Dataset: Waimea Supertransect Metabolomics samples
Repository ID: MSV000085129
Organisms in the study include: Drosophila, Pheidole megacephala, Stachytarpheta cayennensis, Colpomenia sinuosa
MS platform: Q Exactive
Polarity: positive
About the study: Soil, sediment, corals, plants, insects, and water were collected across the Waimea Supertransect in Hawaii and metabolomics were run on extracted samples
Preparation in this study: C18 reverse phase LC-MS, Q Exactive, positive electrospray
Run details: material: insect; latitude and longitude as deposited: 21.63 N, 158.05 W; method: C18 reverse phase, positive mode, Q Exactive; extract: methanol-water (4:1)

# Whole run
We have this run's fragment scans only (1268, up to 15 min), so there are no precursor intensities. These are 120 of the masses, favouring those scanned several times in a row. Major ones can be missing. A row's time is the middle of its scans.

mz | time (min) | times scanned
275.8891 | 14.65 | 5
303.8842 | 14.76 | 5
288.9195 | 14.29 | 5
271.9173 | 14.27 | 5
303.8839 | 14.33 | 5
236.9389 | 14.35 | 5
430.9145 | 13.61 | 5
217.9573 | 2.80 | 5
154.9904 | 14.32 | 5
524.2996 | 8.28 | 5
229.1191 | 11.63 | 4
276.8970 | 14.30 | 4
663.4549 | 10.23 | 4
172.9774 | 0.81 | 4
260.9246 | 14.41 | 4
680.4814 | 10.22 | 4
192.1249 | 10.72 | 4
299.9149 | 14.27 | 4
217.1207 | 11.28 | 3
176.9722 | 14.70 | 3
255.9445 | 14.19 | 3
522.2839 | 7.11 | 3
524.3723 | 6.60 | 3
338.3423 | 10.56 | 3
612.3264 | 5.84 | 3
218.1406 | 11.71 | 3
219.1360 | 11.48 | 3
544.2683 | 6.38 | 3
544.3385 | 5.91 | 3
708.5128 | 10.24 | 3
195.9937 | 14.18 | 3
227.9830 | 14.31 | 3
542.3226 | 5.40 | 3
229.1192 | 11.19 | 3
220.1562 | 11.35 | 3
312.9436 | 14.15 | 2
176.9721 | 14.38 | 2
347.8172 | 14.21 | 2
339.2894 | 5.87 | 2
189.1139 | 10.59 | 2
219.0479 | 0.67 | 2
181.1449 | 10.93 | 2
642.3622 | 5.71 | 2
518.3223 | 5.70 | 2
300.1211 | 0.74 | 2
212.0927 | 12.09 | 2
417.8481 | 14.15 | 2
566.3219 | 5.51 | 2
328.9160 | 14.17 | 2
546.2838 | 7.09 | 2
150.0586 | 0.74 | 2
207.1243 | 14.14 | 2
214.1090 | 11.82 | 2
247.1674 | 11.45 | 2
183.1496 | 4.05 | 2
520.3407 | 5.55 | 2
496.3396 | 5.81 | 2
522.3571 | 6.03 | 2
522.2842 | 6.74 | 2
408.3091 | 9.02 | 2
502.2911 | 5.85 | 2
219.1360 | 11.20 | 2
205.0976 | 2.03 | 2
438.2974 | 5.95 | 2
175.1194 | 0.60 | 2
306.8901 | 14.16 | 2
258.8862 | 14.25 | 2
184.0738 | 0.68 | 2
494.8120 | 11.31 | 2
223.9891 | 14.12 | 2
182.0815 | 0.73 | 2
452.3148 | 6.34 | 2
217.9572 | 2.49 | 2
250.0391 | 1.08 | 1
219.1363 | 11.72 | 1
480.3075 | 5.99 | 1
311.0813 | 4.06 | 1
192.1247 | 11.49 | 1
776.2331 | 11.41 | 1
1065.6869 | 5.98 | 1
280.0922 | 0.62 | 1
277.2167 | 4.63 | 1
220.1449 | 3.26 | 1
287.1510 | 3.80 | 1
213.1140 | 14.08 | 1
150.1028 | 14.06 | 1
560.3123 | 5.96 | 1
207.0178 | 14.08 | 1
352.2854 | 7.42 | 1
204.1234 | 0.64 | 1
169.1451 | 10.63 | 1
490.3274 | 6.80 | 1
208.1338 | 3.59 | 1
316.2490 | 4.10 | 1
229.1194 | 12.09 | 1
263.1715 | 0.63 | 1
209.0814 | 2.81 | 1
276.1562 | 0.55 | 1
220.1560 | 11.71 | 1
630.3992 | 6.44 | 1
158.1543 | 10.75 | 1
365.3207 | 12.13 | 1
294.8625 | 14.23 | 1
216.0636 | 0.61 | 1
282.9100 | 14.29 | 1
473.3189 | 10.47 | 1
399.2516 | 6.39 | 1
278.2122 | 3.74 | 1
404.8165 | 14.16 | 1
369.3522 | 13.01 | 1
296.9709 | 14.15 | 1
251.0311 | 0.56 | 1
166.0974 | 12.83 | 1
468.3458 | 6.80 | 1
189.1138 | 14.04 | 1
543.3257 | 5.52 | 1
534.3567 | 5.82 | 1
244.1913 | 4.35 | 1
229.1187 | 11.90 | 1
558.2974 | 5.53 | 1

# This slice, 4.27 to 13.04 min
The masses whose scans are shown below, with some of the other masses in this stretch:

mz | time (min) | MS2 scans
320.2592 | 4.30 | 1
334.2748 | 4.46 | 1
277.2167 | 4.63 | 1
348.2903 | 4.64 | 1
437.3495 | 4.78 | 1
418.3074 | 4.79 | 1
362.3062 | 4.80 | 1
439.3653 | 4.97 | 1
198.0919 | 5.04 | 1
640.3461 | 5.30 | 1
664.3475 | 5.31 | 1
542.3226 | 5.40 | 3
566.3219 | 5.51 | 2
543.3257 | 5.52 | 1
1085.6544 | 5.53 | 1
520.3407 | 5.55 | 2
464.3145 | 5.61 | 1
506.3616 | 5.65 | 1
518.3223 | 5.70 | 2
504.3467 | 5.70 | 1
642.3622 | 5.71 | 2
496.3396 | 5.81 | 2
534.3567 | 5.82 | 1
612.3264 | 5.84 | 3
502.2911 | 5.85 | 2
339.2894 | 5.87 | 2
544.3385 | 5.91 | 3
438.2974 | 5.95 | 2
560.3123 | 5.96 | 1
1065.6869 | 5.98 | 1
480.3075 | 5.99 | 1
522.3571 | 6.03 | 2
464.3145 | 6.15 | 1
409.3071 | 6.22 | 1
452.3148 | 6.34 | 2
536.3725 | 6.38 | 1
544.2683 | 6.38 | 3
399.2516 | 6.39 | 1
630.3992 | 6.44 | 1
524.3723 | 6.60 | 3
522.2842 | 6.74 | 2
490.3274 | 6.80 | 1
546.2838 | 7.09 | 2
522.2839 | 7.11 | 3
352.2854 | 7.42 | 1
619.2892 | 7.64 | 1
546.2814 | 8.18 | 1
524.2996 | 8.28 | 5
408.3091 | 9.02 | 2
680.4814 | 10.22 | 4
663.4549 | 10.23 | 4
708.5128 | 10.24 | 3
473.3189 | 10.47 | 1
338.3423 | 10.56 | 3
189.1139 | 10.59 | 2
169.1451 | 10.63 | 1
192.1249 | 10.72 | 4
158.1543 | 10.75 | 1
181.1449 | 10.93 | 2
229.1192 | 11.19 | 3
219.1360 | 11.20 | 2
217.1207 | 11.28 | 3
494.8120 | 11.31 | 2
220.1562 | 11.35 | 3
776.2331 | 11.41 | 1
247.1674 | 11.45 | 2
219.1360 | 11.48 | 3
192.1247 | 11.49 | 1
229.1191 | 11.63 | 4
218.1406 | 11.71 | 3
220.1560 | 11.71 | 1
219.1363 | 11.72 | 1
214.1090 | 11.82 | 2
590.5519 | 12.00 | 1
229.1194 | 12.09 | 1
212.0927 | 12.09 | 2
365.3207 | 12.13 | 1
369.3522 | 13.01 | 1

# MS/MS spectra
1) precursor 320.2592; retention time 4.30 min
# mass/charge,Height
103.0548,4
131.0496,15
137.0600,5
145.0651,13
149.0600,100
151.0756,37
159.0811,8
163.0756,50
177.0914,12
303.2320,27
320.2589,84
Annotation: Ion formula C20H34NO2+; adduct and structure open. Estimated probability 1.00.
Peak assignments:
103.0548 = C8H7+
131.0496 = C9H7O+
137.0600 = C8H9O2+ (loss of C12H25N)
145.0651 = C10H9O+
149.0600 = C9H9O2+ (loss of C11H25N)
151.0756 = C9H11O2+ (loss of C11H23N)
159.0811 = C11H11O+
163.0756 = C10H11O2+ (loss of C10H23N)
177.0914 = C11H13O2+ (loss of C9H21N)
320.2589 = C20H34NO2+ (precursor)

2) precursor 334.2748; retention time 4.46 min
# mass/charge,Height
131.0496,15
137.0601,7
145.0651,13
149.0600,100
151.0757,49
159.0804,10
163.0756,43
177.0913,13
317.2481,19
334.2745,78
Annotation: Ion formula C21H36NO2+; adduct and structure open. Estimated probability 0.99. Class: Carboxylic acids and derivatives.
Peak assignments:
131.0496 = C9H7O+
137.0601 = C8H9O2+ (loss of C13H27N)
145.0651 = C10H9O+
149.0600 = C9H9O2+ (loss of C12H27N)
151.0757 = C9H11O2+ (loss of C12H25N)
159.0804 = C11H11O+
163.0756 = C10H11O2+ (loss of C11H25N)
177.0913 = C11H13O2+ (loss of C10H23N)
317.2481 = C21H33O2+ (loss of NH3)
334.2745 = C21H36NO2+ (precursor)

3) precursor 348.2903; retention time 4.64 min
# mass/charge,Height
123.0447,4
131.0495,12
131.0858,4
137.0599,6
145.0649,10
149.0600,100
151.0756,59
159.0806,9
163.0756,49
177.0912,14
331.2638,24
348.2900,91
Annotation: Ion formula C22H38NO2+; adduct and structure open. Estimated probability 1.00. Class: Carboxylic acids and derivatives.
Peak assignments:
123.0447 = C7H7O2+
131.0495 = C9H7O+
131.0858 = C10H11+
137.0599 = C8H9O2+
145.0649 = C10H9O+
149.0600 = C9H9O2+ (loss of C13H29N)
151.0756 = C9H11O2+ (loss of C13H27N)
159.0806 = C11H11O+
163.0756 = C10H11O2+ (loss of C12H27N)
177.0912 = C11H13O2+ (loss of C11H25N)
331.2638 = C22H35O2+ (loss of NH3)
348.2900 = C22H38NO2+ (precursor)

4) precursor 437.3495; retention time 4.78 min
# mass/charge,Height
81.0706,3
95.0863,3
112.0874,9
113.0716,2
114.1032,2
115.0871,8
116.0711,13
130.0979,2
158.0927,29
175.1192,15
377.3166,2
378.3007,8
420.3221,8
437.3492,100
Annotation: Ion C24H45N4O3+, likely [M+H]+ of C24H44N4O3; structure open. Estimated probability 0.97. Class: Carboxylic acids and derivatives.
Peak assignments:
81.0706 = C6H9+
95.0863 = C7H11+
112.0874 = C5H10N3+
113.0716 = C5H9N2O+
114.1032 = C5H12N3+
115.0871 = C5H11N2O+
116.0711 = C5H10NO2+
130.0979 = C5H12N3O+
158.0927 = C6H12N3O2+
175.1192 = C6H15N4O2+
437.3492 = C24H45N4O3+ (precursor)

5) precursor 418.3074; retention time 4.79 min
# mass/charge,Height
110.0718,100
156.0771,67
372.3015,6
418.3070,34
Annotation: Ion C24H40N3O3+, likely [M+H]+ of C24H39N3O3; structure open. Estimated probability 0.99. Class: Carboxylic acids and derivatives.
Peak assignments:
110.0718 = C5H8N3+
156.0771 = C6H10N3O2+
372.3015 = C23H38N3O+ (loss of CH2O2)
418.3070 = C24H40N3O3+ (precursor)

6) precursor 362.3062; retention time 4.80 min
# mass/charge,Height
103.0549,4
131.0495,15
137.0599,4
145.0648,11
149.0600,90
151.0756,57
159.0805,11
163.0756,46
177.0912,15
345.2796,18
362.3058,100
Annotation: Ion formula C23H40NO2+; adduct and structure open. Estimated probability 0.99. Class: Carboxylic acids and derivatives.
Peak assignments:
103.0549 = C8H7+
131.0495 = C9H7O+
137.0599 = C8H9O2+
145.0648 = C10H9O+
149.0600 = C9H9O2+
151.0756 = C9H11O2+
159.0805 = C11H11O+
163.0756 = C10H11O2+ (loss of C13H29N)
177.0912 = C11H13O2+ (loss of C12H27N)
345.2796 = C23H37O2+ (loss of NH3)
362.3058 = C23H40NO2+ (precursor)

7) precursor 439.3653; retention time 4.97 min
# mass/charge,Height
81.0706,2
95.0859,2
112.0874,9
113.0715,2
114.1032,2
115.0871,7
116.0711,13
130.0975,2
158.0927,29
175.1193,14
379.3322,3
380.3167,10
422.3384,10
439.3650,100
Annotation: Tentatively the lipid FA 18:1 amide of arginine (C24H46N4O3, [M+H]+). Estimated probability 0.52.
Peak assignments:
81.0706 = C6H9+
95.0859 = C7H11+
112.0874 = C5H10N3+
113.0715 = C5H9N2O+
114.1032 = C5H12N3+
115.0871 = C5H11N2O+
116.0711 = C5H10NO2+
130.0975 = C5H12N3O+
158.0927 = C6H12N3O2+
175.1193 = C6H15N4O2+
422.3384 = C24H44N3O3+ (loss of NH3)
439.3650 = C24H47N4O3+ (precursor)

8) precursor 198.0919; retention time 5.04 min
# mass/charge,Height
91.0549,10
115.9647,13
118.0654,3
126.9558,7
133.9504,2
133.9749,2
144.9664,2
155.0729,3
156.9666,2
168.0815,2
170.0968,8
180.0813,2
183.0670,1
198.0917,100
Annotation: Best ion formula, uncertain: C13H12NO+. This spectrum alone may not be enough to confirm it.

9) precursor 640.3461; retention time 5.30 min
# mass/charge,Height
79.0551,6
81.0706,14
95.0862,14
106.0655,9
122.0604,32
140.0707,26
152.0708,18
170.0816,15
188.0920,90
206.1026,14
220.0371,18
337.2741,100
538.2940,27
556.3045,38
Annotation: Ion C29H55NO12P+, likely [M+H]+ of C29H54NO12P; structure open. Estimated probability 0.93.
Peak assignments:
79.0551 = C6H7+
81.0706 = C6H9+
95.0862 = C7H11+
106.0655 = C7H8N+
122.0604 = C7H8NO+
140.0707 = C7H10NO2+
152.0708 = C8H10NO2+
170.0816 = C8H12NO3+
188.0920 = C8H14NO4+
206.1026 = C8H16NO5+
220.0371 = C7H11NO5P+
337.2741 = C21H37O3+
538.2940 = C28H45NO7P+
556.3045 = C28H47NO8P+
Candidates for C29H54NO12P [M+H]+, with the chance of each:
39% CCCCCC=CCC=CCCCCCCCC(=O)OCC(O)COP(=O)(O)OCCNCC1(O)OCC(O)C(O)C1O
27% CCCCCC=CCC=CCCCCCCCC(=O)OC(CO)COP(=O)(O)OCCNCC1(O)OCC(O)C(O)C1O
6% Hexosyl LPE 18:2, CCCCCC=CCC=CCCCCCCCC(=O)OC(CO)COP(=O)(O)OCCNC1OC(CO)C(O)C(O)C1O
28% other

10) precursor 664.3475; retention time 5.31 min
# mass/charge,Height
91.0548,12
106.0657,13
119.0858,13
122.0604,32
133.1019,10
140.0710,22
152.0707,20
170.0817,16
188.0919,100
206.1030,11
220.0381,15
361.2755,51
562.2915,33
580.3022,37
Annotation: Ion C31H55NO12P+, likely [M+H]+ of C31H54NO12P; structure open. Estimated probability 0.91.
Peak assignments:
91.0548 = C7H7+
106.0657 = C7H8N+
119.0858 = C9H11+
122.0604 = C7H8NO+
133.1019 = C10H13+
140.0710 = C7H10NO2+
152.0707 = C8H10NO2+
170.0817 = C8H12NO3+
188.0919 = C8H14NO4+
206.1030 = C8H16NO5+
220.0381 = C7H11NO5P+
361.2755 = C23H37O3+
562.2915 = C27H47O10P+•
580.3022 = C27H49O11P+•
Candidates for C31H54NO12P [M+H]+, with the chance of each:
14% CCCCCC=CCC=CCC=CCC=CCCCC(=O)OC(CO)COP(=O)(O)OCCNCC1(O)OCC(O)C(O)C1O (in silico)
8% CCCCCC=CCC=CCC=CCC=CCCCC(=O)OCC(O)COP(=O)(O)OCCNCC1(O)OCC(O)C(O)C1O (in silico)
78% other

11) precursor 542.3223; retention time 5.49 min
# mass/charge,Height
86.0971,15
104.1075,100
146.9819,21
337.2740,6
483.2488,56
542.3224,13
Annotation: Ion formula C26H50NNaO7P+; adduct and structure open. Estimated probability 0.99. Class: Glycerophospholipids.
Peak assignments:
86.0971 = C5H12N+
104.1075 = C5H14NO+
146.9819 = C2H5NaO4P+
337.2740 = C19H38NaO3+
483.2488 = C23H41NaO7P+ (loss of C3H9N)
542.3224 = C26H50NNaO7P+ (precursor)

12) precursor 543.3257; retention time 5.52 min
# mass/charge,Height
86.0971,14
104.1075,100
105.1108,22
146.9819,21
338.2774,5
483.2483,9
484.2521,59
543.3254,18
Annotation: Probably LPC 18:2, C26H50NO7P, as [M+Na]+. What was isolated is the M+1 isotope of that ion. Estimated probability 0.87.

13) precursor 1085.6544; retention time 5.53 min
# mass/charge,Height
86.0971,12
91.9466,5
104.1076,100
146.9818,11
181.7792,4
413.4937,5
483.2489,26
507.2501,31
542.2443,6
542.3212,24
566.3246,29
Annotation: Best ion formula, uncertain: C54H100N2NaO14P2+. Estimated probability 0.64.
Peak assignments:
86.0971 = C5H12N+
104.1076 = C5H14NO+
146.9818 = C2H5NaO4P+

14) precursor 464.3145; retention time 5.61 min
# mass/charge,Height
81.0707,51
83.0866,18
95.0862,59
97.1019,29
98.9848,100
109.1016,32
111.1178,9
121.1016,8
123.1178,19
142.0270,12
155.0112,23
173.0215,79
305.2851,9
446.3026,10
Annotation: Probably LPE O-18:2, C23H46NO6P, as [M+H]+. Estimated probability 0.77.
Peak assignments:
81.0707 = C6H9+
83.0866 = C6H11+
95.0862 = C7H11+
97.1019 = C7H13+
98.9848 = H4O4P+
109.1016 = C8H13+
111.1178 = C8H15+
121.1016 = C9H13+
123.1178 = C9H15+
142.0270 = C2H9NO4P+
155.0112 = C3H8O5P+
173.0215 = C3H10O6P+
305.2851 = C21H37O+

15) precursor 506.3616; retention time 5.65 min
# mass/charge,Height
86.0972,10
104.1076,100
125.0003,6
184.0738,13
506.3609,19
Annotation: Probably LPC O-18:2, C26H52NO6P, as [M+H]+. Estimated probability 0.78.
Peak assignments:
86.0972 = C5H12N+
104.1076 = C5H14NO+
125.0003 = C2H6O4P+
184.0738 = C5H15NO4P+
506.3609 = C26H53NO6P+ (precursor)

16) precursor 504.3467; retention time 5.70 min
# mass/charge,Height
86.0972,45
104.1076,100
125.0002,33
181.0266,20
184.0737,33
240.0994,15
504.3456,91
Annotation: Ion C26H51NO6P+, likely [M+H]+ of C26H50NO6P; structure open. Estimated probability 0.94. Class: Glycerophospholipids.
Peak assignments:
86.0972 = C5H12N+
104.1076 = C5H14NO+
125.0002 = C2H6O4P+
181.0266 = C5H10O5P+
184.0737 = C5H15NO4P+
504.3456 = C26H51NO6P+ (precursor)

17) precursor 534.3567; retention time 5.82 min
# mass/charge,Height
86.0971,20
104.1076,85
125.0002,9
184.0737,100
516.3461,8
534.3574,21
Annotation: LPC 19:2, C27H52NO7P, [M+H]+; lysophosphatidylcholine by its class-specific fragments.
Peak assignments:
86.0971 = C5H12N+
104.1076 = C5H14NO+
125.0002 = C2H6O4P+
184.0737 = C5H15NO4P+
516.3461 = C27H51NO6P+ (loss of H2O)
534.3574 = C27H53NO7P+ (precursor)

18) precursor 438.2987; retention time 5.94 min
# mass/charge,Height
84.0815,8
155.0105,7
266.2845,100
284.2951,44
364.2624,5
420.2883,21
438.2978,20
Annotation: C21H44NO6P, seen as [M+H]+: LPE O-16:1. (ether lysophosphatidylethanolamine).
Peak assignments:
84.0815 = C5H10N+
155.0105 = C3H8O5P+
266.2845 = C18H36N+ (loss of C3H9O6P)
364.2624 = C18H39NO4P+ (loss of C3H6O2)
420.2883 = C21H43NO5P+ (loss of H2O)
438.2978 = C21H45NO6P+ (precursor)

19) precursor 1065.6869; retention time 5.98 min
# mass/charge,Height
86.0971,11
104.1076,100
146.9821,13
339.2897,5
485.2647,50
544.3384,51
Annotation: Ion formula C52H104N2NaO14P2+; adduct and structure open. Estimated probability 0.99. Class: Glycerophospholipids.
Peak assignments:
86.0971 = C5H12N+
104.1076 = C5H14NO+
146.9821 = C2H5NaO4P+
339.2897 = C19H40NaO3+

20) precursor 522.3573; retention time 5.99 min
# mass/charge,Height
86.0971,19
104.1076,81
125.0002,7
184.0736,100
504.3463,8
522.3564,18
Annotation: [M+H]+ of LPC 18:1, C26H52NO7P (rule-based lipid annotation).
Peak assignments:
86.0971 = C5H12N+
104.1076 = C5H14NO+
125.0002 = C2H6O4P+
184.0736 = C5H15NO4P+
504.3463 = C26H51NO6P+ (loss of H2O)
522.3564 = C26H53NO7P+ (precursor)

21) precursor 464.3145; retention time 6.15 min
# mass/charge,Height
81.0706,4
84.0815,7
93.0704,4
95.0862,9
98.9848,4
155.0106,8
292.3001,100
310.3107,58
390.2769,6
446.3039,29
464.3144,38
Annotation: Ion C23H47NO6P+, likely [M+H]+ of C23H46NO6P; structure open.

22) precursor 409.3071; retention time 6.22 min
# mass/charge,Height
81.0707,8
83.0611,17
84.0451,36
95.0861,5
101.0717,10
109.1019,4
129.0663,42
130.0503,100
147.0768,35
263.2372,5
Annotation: Tentatively the lipid FA 18:2 amide of glutamine (C23H40N2O4, [M+H]+). Estimated probability 0.55.
Peak assignments:
81.0707 = C6H9+
83.0611 = C4H7N2+
84.0451 = C4H6NO+
95.0861 = C7H11+
101.0717 = C4H9N2O+
109.1019 = C8H13+
129.0663 = C5H9N2O2+
130.0503 = C5H8NO3+
147.0768 = C5H11N2O3+

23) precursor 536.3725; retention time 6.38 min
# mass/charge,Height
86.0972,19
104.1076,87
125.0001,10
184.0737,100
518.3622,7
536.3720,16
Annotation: lysophosphatidylcholine; LPC 19:1; C27H54NO7P; [M+H]+.
Peak assignments:
86.0972 = C5H12N+
104.1076 = C5H14NO+
125.0001 = C2H6O4P+
184.0737 = C5H15NO4P+
518.3622 = C27H53NO6P+ (loss of H2O)
536.3720 = C27H55NO7P+ (precursor)

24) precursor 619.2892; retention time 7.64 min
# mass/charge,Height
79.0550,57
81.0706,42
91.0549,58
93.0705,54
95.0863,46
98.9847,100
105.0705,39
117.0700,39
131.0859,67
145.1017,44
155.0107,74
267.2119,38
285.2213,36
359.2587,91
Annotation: Probably LPI 20:5, C29H47O12P, as [M+H]+. Estimated probability 0.80.
Peak assignments:
79.0550 = C6H7+
81.0706 = C6H9+
91.0549 = C7H7+
93.0705 = C7H9+
95.0863 = C7H11+
98.9847 = H4O4P+
105.0705 = C8H9+
117.0700 = C9H9+
131.0859 = C10H11+
145.1017 = C11H13+
155.0107 = C3H8O5P+
267.2119 = C20H27+
359.2587 = C23H35O3+

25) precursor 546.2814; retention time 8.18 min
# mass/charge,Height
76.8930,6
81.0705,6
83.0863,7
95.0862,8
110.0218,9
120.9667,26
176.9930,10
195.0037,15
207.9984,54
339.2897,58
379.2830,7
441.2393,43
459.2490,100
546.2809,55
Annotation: Ion formula C24H46NNaO9P+; adduct and structure open. Estimated probability 1.00. Class: Glycerophospholipids.
Peak assignments:
81.0705 = C6H9+
83.0863 = C6H11+
95.0862 = C7H11+
110.0218 = C3H5NNaO2+
176.9930 = C3H7NaO5P+
195.0037 = C3H9NaO6P+
207.9984 = C3H8NNaO6P+
339.2897 = C19H40NaO3+
379.2830 = C21H40NaO4+ (loss of C3H6NO5P)
441.2393 = C21H39NaO6P+ (loss of C3H7NO3)
546.2809 = C24H46NNaO9P+ (precursor)

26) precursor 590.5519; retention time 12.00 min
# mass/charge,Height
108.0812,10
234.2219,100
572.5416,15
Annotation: Tentatively the lipid Cer 38:3;O2 (C38H71NO3, [M+H]+). Estimated probability 0.63.
Peak assignments:
108.0812 = C7H10N+
234.2219 = C16H28N+
572.5416 = C38H70NO2+ (loss of H2O)

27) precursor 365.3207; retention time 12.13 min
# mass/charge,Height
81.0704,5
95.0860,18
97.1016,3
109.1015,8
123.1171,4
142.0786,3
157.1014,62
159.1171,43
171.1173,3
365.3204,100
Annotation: Best ion formula, uncertain: C27H41+. Estimated probability 0.78.
Peak assignments:
81.0704 = C6H9+
95.0860 = C7H11+
97.1016 = C7H13+
109.1015 = C8H13+
123.1171 = C9H15+
157.1014 = C12H13+
159.1171 = C12H15+
171.1173 = C13H15+ (loss of C14H26)
365.3204 = C27H41+ (precursor)

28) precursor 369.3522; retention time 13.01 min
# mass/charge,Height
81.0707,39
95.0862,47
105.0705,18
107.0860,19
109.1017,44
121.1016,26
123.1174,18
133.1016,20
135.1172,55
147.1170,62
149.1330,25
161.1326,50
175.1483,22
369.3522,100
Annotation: Tentatively 5-beta-cholestan-3-beta,6-beta-diol, CC(C)CCCC(C)C1CCC2C3CC(O)C4CC(O)CCC4(C)C3CCC12C or a related isomer (C27H48O2, [M+H-2H2O]+). Estimated probability 0.68. Class: Steroids and steroid derivatives.
Peak assignments:
81.0707 = C6H9+
95.0862 = C7H11+
105.0705 = C8H9+
107.0860 = C8H11+
109.1017 = C8H13+
121.1016 = C9H13+
123.1174 = C9H15+
133.1016 = C10H13+
135.1172 = C10H15+
147.1170 = C11H15+
149.1330 = C11H17+
161.1326 = C12H17+
175.1483 = C13H19+ (loss of C14H26)
369.3522 = C27H45+ (precursor)

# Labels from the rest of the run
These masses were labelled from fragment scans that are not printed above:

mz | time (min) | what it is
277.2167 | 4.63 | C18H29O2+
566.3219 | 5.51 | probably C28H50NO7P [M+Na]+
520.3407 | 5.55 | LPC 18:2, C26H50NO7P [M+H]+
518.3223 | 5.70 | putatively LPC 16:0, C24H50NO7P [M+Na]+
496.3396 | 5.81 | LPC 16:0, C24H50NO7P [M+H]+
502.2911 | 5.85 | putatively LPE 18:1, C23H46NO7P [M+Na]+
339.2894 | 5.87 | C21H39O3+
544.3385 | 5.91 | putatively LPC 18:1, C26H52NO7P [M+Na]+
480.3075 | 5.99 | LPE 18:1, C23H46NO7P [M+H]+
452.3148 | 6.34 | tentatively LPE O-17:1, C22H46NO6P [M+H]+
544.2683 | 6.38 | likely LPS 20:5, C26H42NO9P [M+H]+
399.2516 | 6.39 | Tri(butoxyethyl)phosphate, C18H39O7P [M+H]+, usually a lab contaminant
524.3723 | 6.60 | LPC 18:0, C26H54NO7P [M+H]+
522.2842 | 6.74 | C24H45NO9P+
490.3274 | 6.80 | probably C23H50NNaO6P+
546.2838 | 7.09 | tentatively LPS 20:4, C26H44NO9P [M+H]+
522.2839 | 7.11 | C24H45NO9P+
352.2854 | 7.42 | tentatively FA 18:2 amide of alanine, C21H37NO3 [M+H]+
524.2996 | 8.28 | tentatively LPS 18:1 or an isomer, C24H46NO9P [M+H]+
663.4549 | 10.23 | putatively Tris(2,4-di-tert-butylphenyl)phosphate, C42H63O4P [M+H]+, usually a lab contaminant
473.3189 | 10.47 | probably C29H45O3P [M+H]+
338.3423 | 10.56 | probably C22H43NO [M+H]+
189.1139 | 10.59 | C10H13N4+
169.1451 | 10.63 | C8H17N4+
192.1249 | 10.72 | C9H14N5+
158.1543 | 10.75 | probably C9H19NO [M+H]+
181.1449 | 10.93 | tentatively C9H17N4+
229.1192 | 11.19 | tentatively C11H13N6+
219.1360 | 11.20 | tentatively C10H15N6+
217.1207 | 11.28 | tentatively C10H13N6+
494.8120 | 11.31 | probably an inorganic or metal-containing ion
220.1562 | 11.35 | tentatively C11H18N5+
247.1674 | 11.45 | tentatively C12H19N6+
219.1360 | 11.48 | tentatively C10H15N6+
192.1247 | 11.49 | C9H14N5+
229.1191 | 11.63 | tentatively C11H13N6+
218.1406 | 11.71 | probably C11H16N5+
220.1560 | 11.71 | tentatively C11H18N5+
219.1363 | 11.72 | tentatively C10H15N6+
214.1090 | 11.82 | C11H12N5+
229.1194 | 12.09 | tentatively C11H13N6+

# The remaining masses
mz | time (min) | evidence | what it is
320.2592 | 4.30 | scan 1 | C20H34NO2+
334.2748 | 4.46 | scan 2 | C21H36NO2+
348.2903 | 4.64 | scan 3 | C22H38NO2+
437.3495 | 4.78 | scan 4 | probably C24H44N4O3 [M+H]+
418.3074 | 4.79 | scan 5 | probably C24H39N3O3 [M+H]+
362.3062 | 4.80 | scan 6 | C23H40NO2+
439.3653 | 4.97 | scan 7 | tentatively FA 18:1 amide of arginine, C24H46N4O3 [M+H]+
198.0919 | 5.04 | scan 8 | tentatively C13H12NO+
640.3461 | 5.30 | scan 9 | probably C29H54NO12P [M+H]+
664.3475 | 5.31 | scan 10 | probably C31H54NO12P [M+H]+
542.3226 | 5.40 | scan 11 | C26H50NNaO7P+
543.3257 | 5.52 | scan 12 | perhaps an isotope peak of C26H50NNaO7P+
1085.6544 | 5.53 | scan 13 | tentatively C54H100N2NaO14P2+
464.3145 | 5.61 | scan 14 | likely LPE O-18:2, C23H46NO6P [M+H]+
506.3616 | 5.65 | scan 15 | likely LPC O-18:2, C26H52NO6P [M+H]+
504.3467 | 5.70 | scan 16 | probably C26H50NO6P [M+H]+
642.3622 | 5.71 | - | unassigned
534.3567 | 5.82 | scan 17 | LPC 19:2, C27H52NO7P [M+H]+
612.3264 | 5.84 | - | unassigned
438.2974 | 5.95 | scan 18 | putatively LPE O-16:1, C21H44NO6P [M+H]+
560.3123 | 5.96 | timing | probably [M+K]+ of the molecule that gives 522.3571 (LPC 18:1)
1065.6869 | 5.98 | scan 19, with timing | probably [2M+Na]+ of the molecule that gives 522.3571 (LPC 18:1)
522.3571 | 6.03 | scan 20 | LPC 18:1, C26H52NO7P [M+H]+
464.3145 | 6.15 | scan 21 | probably C23H46NO6P [M+H]+
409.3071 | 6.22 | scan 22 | tentatively FA 18:2 amide of glutamine, C23H40N2O4 [M+H]+
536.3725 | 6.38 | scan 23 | LPC 19:1, C27H54NO7P [M+H]+
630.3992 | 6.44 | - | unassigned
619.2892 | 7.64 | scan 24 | likely LPI 20:5, C29H47O12P [M+H]+
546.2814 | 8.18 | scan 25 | C24H46NNaO9P+
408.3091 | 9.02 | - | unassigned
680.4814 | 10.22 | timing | probably [M+NH4]+ of the molecule that gives 663.4549 (putatively Tris(2,4-di-tert-butylphenyl)phosphate), usually a lab contaminant
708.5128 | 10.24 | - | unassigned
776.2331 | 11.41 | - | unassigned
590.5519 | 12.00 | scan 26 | tentatively Cer 38:3;O2, C38H71NO3 [M+H]+
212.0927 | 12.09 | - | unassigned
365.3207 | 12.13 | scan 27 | tentatively C27H41+
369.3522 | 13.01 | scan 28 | tentatively 5-beta-cholestan-3-beta,6-beta-diol or an isomer, C27H48O2 [M+H-2H2O]+

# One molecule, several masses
- At 6.03 min, 3 masses probably come from one molecule, LPC 18:1 (C26H52NO7P): 522.3571 [M+H]+, 560.3123 [M+K]+ and 1065.6869 [2M+Na]+.
- At 10.23 min, 2 masses probably come from one molecule, putatively Tris(2,4-di-tert-butylphenyl)phosphate (C42H63O4P), usually a lab contaminant: 663.4549 [M+H]+ and 680.4814 [M+NH4]+.